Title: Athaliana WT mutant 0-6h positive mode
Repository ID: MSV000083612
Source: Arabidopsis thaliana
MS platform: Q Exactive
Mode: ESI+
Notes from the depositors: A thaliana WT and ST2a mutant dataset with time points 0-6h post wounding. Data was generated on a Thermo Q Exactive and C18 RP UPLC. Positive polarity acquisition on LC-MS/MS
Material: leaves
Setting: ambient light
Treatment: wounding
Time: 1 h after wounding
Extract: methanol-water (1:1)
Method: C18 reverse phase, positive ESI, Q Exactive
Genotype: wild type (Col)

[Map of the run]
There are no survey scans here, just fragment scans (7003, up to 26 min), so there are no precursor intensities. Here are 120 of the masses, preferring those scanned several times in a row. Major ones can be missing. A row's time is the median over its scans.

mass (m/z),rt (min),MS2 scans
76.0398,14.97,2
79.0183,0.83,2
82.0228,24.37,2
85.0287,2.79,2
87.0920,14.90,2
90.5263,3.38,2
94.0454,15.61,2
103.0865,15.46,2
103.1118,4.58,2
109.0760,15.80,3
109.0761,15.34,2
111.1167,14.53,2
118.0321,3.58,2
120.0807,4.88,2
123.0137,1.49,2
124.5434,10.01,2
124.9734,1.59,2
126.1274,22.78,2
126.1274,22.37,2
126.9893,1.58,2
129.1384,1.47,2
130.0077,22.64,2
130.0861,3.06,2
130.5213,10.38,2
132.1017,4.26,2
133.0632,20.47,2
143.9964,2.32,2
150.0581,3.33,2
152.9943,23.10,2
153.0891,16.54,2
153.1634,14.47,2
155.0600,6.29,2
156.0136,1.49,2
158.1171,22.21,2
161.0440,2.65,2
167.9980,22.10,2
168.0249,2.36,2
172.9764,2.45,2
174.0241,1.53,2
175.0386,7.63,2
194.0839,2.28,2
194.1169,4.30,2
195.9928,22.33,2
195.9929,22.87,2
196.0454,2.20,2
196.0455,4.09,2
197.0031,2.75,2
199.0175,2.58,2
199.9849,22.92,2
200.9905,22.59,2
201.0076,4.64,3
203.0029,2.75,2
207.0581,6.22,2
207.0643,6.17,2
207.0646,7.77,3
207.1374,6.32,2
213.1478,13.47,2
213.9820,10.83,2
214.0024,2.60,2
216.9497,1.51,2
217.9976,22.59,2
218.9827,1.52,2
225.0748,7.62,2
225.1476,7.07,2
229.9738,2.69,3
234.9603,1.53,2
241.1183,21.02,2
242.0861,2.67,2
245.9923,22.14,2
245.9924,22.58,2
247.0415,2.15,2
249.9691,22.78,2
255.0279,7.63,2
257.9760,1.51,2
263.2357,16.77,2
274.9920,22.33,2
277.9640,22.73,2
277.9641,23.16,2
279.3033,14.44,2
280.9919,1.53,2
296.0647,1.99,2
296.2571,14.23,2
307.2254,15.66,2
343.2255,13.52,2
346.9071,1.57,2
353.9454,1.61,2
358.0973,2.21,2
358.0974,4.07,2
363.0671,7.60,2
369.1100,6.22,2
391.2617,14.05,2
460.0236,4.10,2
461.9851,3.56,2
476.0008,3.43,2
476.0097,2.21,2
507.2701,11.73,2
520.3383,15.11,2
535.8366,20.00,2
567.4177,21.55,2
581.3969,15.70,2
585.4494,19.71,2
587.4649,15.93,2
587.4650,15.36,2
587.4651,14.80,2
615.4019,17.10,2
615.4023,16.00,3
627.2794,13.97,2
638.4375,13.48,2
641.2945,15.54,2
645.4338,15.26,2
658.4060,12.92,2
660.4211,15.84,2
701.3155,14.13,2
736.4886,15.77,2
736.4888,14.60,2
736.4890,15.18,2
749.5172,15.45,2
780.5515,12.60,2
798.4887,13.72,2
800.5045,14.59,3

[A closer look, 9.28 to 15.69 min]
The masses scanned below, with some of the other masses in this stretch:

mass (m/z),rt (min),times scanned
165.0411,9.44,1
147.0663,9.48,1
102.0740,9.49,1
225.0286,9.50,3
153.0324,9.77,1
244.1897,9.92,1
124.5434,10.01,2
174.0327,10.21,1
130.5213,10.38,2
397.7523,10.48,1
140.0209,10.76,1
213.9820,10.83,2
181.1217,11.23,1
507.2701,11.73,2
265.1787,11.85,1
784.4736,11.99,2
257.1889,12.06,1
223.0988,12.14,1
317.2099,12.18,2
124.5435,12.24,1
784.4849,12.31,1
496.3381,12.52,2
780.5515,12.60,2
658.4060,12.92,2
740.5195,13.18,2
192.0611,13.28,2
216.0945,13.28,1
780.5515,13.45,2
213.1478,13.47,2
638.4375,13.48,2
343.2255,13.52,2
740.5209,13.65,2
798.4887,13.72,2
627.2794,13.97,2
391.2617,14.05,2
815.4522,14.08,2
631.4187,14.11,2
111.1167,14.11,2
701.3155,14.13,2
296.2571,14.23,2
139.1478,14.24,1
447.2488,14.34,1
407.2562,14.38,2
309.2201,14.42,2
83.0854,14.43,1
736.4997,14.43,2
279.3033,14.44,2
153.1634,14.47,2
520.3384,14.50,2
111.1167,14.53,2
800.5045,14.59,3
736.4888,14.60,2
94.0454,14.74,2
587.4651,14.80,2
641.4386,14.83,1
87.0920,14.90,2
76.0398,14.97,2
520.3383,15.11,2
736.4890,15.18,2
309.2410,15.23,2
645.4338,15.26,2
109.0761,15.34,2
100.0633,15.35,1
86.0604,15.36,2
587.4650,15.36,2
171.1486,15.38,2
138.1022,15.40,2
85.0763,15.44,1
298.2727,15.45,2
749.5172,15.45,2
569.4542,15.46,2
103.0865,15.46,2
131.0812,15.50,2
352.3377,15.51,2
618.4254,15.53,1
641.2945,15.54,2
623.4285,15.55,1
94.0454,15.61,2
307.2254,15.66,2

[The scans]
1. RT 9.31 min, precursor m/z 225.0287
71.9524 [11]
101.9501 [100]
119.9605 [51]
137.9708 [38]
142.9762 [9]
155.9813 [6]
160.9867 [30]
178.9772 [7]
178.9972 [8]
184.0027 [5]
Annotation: Reads as inorganic or metal-containing ion. (p = 0.80)

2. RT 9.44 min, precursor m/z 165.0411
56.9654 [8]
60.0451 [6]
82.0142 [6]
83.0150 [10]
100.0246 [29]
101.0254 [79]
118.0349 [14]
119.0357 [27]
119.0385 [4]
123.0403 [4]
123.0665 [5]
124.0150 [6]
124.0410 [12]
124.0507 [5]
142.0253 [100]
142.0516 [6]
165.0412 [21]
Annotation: Mass differences fit CH2O2 to 119.0357, CH2O2 + H2O to 101.0254. By mass alone: 60.0451 C2H6NO+.

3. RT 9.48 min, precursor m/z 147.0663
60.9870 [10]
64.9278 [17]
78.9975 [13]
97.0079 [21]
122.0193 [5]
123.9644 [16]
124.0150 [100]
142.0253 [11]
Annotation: Tentative composition C6H12NOS+. What was isolated is the M+1 isotope of that ion.

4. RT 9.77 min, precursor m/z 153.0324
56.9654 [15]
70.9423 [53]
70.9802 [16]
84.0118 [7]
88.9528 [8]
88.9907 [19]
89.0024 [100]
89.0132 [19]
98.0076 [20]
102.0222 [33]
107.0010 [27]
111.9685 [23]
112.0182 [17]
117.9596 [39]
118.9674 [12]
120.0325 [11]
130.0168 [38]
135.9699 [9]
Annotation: Unknown.

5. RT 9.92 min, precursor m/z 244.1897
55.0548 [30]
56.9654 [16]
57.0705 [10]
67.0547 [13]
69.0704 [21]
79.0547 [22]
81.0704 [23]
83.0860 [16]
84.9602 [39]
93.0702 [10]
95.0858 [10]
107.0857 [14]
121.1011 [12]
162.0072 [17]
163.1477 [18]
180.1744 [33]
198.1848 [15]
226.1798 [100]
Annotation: Ion C13H26NO3+, likely [M+H]+ of C13H25NO3; structure open. (p = 0.93). Likely class: Fatty Acyls.
Possible structures for C13H25NO3 [M+H]+ (probability):
  13-amino-13-oxotridecanoic acid, NC(=O)CCCCCCCCCCCC(=O)O (in silico) 21%
  other 79%

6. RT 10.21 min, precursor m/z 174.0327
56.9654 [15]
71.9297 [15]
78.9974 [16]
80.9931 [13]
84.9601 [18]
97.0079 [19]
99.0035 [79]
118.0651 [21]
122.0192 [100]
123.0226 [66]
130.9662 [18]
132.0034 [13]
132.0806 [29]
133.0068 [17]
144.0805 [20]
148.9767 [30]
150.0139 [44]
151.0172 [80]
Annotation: Reads as iron adduct ion (FeC6H14O2+). (p = 0.97)

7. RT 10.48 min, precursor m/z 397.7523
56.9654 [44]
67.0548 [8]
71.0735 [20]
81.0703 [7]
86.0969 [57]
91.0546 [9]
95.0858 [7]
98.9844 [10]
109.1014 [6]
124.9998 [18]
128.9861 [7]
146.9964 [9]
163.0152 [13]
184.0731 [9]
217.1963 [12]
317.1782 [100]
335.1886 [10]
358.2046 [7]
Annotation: By mass alone: 95.0858 C7H11+, 91.0546 C7H7+, 86.0969 C5H12N+, 81.0703 C6H9+, 67.0548 C5H7+.

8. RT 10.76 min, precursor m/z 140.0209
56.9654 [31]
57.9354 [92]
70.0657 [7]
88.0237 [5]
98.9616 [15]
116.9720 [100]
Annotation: Reads as inorganic or metal-containing ion. (p = 0.80)

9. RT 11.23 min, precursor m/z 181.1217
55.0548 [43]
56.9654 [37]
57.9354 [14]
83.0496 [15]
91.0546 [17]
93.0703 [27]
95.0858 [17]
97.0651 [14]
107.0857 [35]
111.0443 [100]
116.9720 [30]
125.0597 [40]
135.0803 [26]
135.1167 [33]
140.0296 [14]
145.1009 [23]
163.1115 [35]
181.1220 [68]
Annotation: Mass differences fit H2O to 163.1115, CH2O2 to 135.1167, C2H6O to 135.0803, C4H8 to 125.0597. Ion C11H17O2+, likely [M+H]+ of C11H16O2; structure open. (p = 0.83)

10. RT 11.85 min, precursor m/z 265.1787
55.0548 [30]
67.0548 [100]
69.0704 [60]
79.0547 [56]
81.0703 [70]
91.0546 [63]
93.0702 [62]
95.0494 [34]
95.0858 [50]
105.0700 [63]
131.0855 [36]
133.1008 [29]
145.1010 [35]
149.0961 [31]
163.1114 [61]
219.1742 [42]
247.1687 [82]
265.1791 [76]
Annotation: Ion formula C16H25O3+; adduct and structure open. (p = 1.00)

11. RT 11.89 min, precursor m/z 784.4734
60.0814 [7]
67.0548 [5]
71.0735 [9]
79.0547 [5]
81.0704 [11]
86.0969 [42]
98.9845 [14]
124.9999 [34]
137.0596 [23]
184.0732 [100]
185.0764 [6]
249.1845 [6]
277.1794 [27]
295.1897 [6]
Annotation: By mass alone: 86.0969 C5H12N+, 81.0704 C6H9+, 79.0547 C6H7+, 60.0814 C3H10N+.

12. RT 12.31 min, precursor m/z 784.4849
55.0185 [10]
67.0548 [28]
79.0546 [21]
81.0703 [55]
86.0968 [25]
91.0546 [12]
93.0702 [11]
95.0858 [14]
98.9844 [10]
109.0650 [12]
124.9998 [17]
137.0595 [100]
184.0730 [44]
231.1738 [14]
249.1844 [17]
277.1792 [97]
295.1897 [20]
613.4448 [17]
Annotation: By mass alone: 95.0858 C7H11+, 86.0968 C5H12N+, 81.0703 C6H9+, 79.0546 C6H7+, 67.0548 C5H7+.

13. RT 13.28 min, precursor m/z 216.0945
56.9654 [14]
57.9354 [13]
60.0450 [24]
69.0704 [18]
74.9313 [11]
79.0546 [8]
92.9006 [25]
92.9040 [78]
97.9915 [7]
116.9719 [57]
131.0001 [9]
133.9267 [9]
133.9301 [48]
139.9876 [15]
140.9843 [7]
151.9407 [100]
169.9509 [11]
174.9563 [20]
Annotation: By mass alone: 60.0450 C2H6NO+.

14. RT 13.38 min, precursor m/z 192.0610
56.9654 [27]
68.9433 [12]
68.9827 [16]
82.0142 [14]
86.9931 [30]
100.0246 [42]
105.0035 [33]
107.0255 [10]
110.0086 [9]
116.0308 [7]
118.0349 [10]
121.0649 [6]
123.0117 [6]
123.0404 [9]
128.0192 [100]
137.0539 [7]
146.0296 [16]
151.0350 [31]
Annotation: By mass alone: 121.0649 C8H9O+.

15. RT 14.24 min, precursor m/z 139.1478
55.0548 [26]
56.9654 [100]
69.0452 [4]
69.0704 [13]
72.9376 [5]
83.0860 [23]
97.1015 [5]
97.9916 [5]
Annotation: Mass differences fit C4H8 to 83.0860. Ion formula C10H19+; adduct and structure open. Much of the strong signal is not assigned to this ion.

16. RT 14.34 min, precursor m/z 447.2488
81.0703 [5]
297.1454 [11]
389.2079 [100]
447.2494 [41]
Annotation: By mass alone: 81.0703 C6H9+. Candidate ion formulas, none certain: C22H40O7P+, score 0.68; C24H35N2O6+, score 0.17; C27H36NaO4+, score 0.10. If right, neutral C22H39O7P, [M+H]+.

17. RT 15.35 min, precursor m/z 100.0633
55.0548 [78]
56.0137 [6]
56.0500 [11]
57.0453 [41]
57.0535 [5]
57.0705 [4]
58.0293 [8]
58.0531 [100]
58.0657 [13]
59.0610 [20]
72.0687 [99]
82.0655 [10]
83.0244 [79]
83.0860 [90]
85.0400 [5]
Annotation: Mass differences fit CO to 72.0687, C2H2O to 58.0531. By mass alone: 59.0610 C2H7N2+, 58.0657 C3H8N+, 57.0453 C2H5N2+, 56.0500 C3H6N+, 55.0548 C4H7+.

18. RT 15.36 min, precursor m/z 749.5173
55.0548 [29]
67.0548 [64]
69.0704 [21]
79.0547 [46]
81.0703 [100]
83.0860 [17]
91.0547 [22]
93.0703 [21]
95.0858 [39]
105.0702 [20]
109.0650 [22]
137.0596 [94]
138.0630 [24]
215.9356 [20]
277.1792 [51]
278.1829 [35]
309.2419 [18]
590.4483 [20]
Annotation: By mass alone: 95.0858 C7H11+, 81.0703 C6H9+, 79.0547 C6H7+, 67.0548 C5H7+, 55.0548 C4H7+.

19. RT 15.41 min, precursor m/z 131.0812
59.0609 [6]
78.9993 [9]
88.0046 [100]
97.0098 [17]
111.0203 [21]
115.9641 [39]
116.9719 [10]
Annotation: Tentative composition C5H11N2O2+. Another ion of the same compound would help confirm this. Much of the strong signal is not assigned to this ion.

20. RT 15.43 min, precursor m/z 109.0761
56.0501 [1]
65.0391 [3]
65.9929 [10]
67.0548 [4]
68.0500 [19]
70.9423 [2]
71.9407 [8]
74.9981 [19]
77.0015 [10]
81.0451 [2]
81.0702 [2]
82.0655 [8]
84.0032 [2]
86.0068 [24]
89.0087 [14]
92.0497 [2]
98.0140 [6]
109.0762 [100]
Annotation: Mass differences fit HCN to 82.0655, C2H4 to 81.0451. Ion formula C6H9N2+; adduct and structure open. Possibly formed in the source.

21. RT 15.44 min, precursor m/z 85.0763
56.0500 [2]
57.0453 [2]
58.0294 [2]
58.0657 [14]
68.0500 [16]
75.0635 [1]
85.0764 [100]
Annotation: Mass differences fit NH3 to 68.0500, HCN to 58.0657, C2H4 to 57.0453. Ion C4H9N2+, likely [M+H]+ of C4H8N2; structure open. (p = 0.71).
Possible structures for C4H8N2 [M+H]+ (probability):
  4-aminobutanenitrile, N#CCCCN 11%
  2-methylpropane-1,3-diimine, CC(C=N)C=N 4%
  other 85%

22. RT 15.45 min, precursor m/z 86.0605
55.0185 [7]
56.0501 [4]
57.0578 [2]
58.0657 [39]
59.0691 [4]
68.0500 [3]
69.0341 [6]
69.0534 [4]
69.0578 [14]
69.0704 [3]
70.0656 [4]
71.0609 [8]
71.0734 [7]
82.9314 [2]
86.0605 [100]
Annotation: Mass differences fit NH3 to 69.0341, CO to 58.0657, CH5N to 55.0185. Ion C4H8NO+, likely [M+H]+ of C4H7NO; structure open. (p = 0.80)

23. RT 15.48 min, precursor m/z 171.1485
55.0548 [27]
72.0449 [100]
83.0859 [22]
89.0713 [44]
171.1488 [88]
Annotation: Ion C9H19N2O+, likely [M+H]+ of C9H18N2O; structure open. (p = 0.89).
Possible structures for C9H18N2O [M+H]+ (probability):
  3-Cyclohexyl-1,1-dimethylurea, CN(C)C(=O)NC1CCCCC1 28%
  other 72%

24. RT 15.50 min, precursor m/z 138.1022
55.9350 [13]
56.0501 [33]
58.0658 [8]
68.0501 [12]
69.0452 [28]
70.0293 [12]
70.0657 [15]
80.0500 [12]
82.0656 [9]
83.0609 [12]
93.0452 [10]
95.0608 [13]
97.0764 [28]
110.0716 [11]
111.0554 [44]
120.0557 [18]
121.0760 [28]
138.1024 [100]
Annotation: Mass differences fit NH3 to 121.0760, C2H4 to 110.0716, C2H7N to 93.0452. Ion formula C7H12N3+; adduct and structure open. (p = 0.99)

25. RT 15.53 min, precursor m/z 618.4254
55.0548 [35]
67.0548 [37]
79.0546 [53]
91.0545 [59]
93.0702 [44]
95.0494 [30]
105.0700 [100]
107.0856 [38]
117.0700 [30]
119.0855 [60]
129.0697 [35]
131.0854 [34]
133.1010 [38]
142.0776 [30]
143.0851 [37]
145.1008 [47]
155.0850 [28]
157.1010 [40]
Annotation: By mass alone: 145.1008 C11H13+, 119.0855 C9H11+, 105.0700 C8H9+, 91.0545 C7H7+, 79.0546 C6H7+. Often a marker: 91.0545 (benzyl or tropylium); isomers are possible. Candidate ion formulas, none certain: C38H56N3O4+, score 0.14.

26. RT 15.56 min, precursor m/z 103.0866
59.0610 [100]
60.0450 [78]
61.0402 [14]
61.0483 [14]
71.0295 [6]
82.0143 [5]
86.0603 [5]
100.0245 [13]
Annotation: Mass differences fit C3H6 to 61.0402. Ion C4H11N2O+, likely [M+H]+ of C4H10N2O; structure open. (p = 0.79).
Possible structures for C4H10N2O [M+H]+ (probability):
  3,5-dimethyl-1,2,4-oxadiazolidine, CC1NOC(C)N1 18%
  2,5-dimethyl-1,3,4-oxadiazolidine, CC1NNC(C)O1 7%
  other 75%

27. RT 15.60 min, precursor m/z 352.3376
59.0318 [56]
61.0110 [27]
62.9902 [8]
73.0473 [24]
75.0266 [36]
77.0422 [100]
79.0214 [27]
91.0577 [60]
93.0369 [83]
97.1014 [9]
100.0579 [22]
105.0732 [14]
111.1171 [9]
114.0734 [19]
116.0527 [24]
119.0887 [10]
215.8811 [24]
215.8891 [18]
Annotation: By mass alone: 111.1171 C8H15+, 97.1014 C7H13+.

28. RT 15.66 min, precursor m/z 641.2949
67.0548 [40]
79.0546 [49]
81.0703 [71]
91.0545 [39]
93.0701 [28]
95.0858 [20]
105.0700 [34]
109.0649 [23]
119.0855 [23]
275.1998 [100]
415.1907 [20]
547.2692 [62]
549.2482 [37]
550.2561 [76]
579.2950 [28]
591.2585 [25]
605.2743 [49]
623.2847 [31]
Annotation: Ion C36H41N4O7+, likely [M+H]+ of C36H40N4O7; structure open. (p = 0.86) Likely class: Tetrapyrroles and derivatives. This scan alone may not settle the call.

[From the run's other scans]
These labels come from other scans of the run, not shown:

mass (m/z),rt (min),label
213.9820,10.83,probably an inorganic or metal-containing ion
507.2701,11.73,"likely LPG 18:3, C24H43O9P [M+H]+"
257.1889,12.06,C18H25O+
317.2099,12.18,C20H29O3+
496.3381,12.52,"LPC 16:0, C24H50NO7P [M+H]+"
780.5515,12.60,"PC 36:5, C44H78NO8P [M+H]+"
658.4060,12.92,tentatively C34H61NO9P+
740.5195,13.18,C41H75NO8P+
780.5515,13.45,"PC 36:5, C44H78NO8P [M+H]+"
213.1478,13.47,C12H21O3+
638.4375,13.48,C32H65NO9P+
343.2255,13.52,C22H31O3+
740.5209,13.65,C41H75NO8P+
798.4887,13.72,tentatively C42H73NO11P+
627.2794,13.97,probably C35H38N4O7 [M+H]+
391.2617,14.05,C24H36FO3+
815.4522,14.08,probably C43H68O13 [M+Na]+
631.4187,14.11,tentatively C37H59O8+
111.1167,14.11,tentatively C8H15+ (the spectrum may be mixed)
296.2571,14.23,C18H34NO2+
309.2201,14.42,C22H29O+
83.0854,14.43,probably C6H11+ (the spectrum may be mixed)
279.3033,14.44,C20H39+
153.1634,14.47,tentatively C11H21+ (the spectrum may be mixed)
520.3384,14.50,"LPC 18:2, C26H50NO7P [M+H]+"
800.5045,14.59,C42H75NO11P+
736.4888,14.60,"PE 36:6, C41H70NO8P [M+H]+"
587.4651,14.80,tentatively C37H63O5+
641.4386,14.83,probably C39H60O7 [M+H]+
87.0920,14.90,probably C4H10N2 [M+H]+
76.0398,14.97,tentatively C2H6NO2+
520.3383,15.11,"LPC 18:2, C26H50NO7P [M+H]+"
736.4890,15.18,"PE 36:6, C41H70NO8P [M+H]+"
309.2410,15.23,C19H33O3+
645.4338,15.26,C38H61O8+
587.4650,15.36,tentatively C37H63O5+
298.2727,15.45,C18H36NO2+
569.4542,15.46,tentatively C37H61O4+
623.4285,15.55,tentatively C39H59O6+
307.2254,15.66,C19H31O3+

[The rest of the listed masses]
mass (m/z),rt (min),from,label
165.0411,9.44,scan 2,unknown
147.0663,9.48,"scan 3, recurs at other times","perhaps an isotope peak of C6H12NOS+ (perhaps background, or a peak's tail)"
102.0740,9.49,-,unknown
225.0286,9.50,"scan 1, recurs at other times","probably an inorganic or metal-containing ion (perhaps background, or a peak's tail)"
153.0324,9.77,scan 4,unknown
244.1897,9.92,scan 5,probably C13H25NO3 [M+H]+
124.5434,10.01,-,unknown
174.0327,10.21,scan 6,probably an iron adduct ion
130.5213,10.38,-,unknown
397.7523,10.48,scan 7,unknown
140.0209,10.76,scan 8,probably an inorganic or metal-containing ion
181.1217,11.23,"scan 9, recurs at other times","probably C11H16O2 [M+H]+ (perhaps background, or a peak's tail)"
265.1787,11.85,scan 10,C16H25O3+
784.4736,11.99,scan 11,unknown
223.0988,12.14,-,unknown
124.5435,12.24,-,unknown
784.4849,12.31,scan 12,unknown
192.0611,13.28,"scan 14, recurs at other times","unknown (perhaps background, or a peak's tail)"
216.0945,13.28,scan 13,unknown
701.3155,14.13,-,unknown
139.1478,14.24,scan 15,probably C10H19+ (the spectrum may be mixed)
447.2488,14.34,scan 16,unknown
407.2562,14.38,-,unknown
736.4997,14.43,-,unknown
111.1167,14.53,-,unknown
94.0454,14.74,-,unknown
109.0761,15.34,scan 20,probably C6H9N2+
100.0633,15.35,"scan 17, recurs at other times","unknown (perhaps background, or a peak's tail)"
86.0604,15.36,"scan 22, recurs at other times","probably C4H7NO [M+H]+ (perhaps background, or a peak's tail)"
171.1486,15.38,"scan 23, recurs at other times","probably C9H18N2O [M+H]+ (perhaps background, or a peak's tail)"
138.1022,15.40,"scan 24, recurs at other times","C7H12N3+ (perhaps background, or a peak's tail)"
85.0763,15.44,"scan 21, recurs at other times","probably C4H8N2 [M+H]+ (perhaps background, or a peak's tail)"
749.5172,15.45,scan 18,unknown
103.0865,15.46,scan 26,probably C4H10N2O [M+H]+
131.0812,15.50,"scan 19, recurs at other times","tentatively C5H11N2O2+ (the spectrum may be mixed) (perhaps background, or a peak's tail)"
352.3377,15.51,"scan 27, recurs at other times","unknown (perhaps background, or a peak's tail)"
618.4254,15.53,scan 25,unknown
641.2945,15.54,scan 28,probably C36H40N4O7 [M+H]+
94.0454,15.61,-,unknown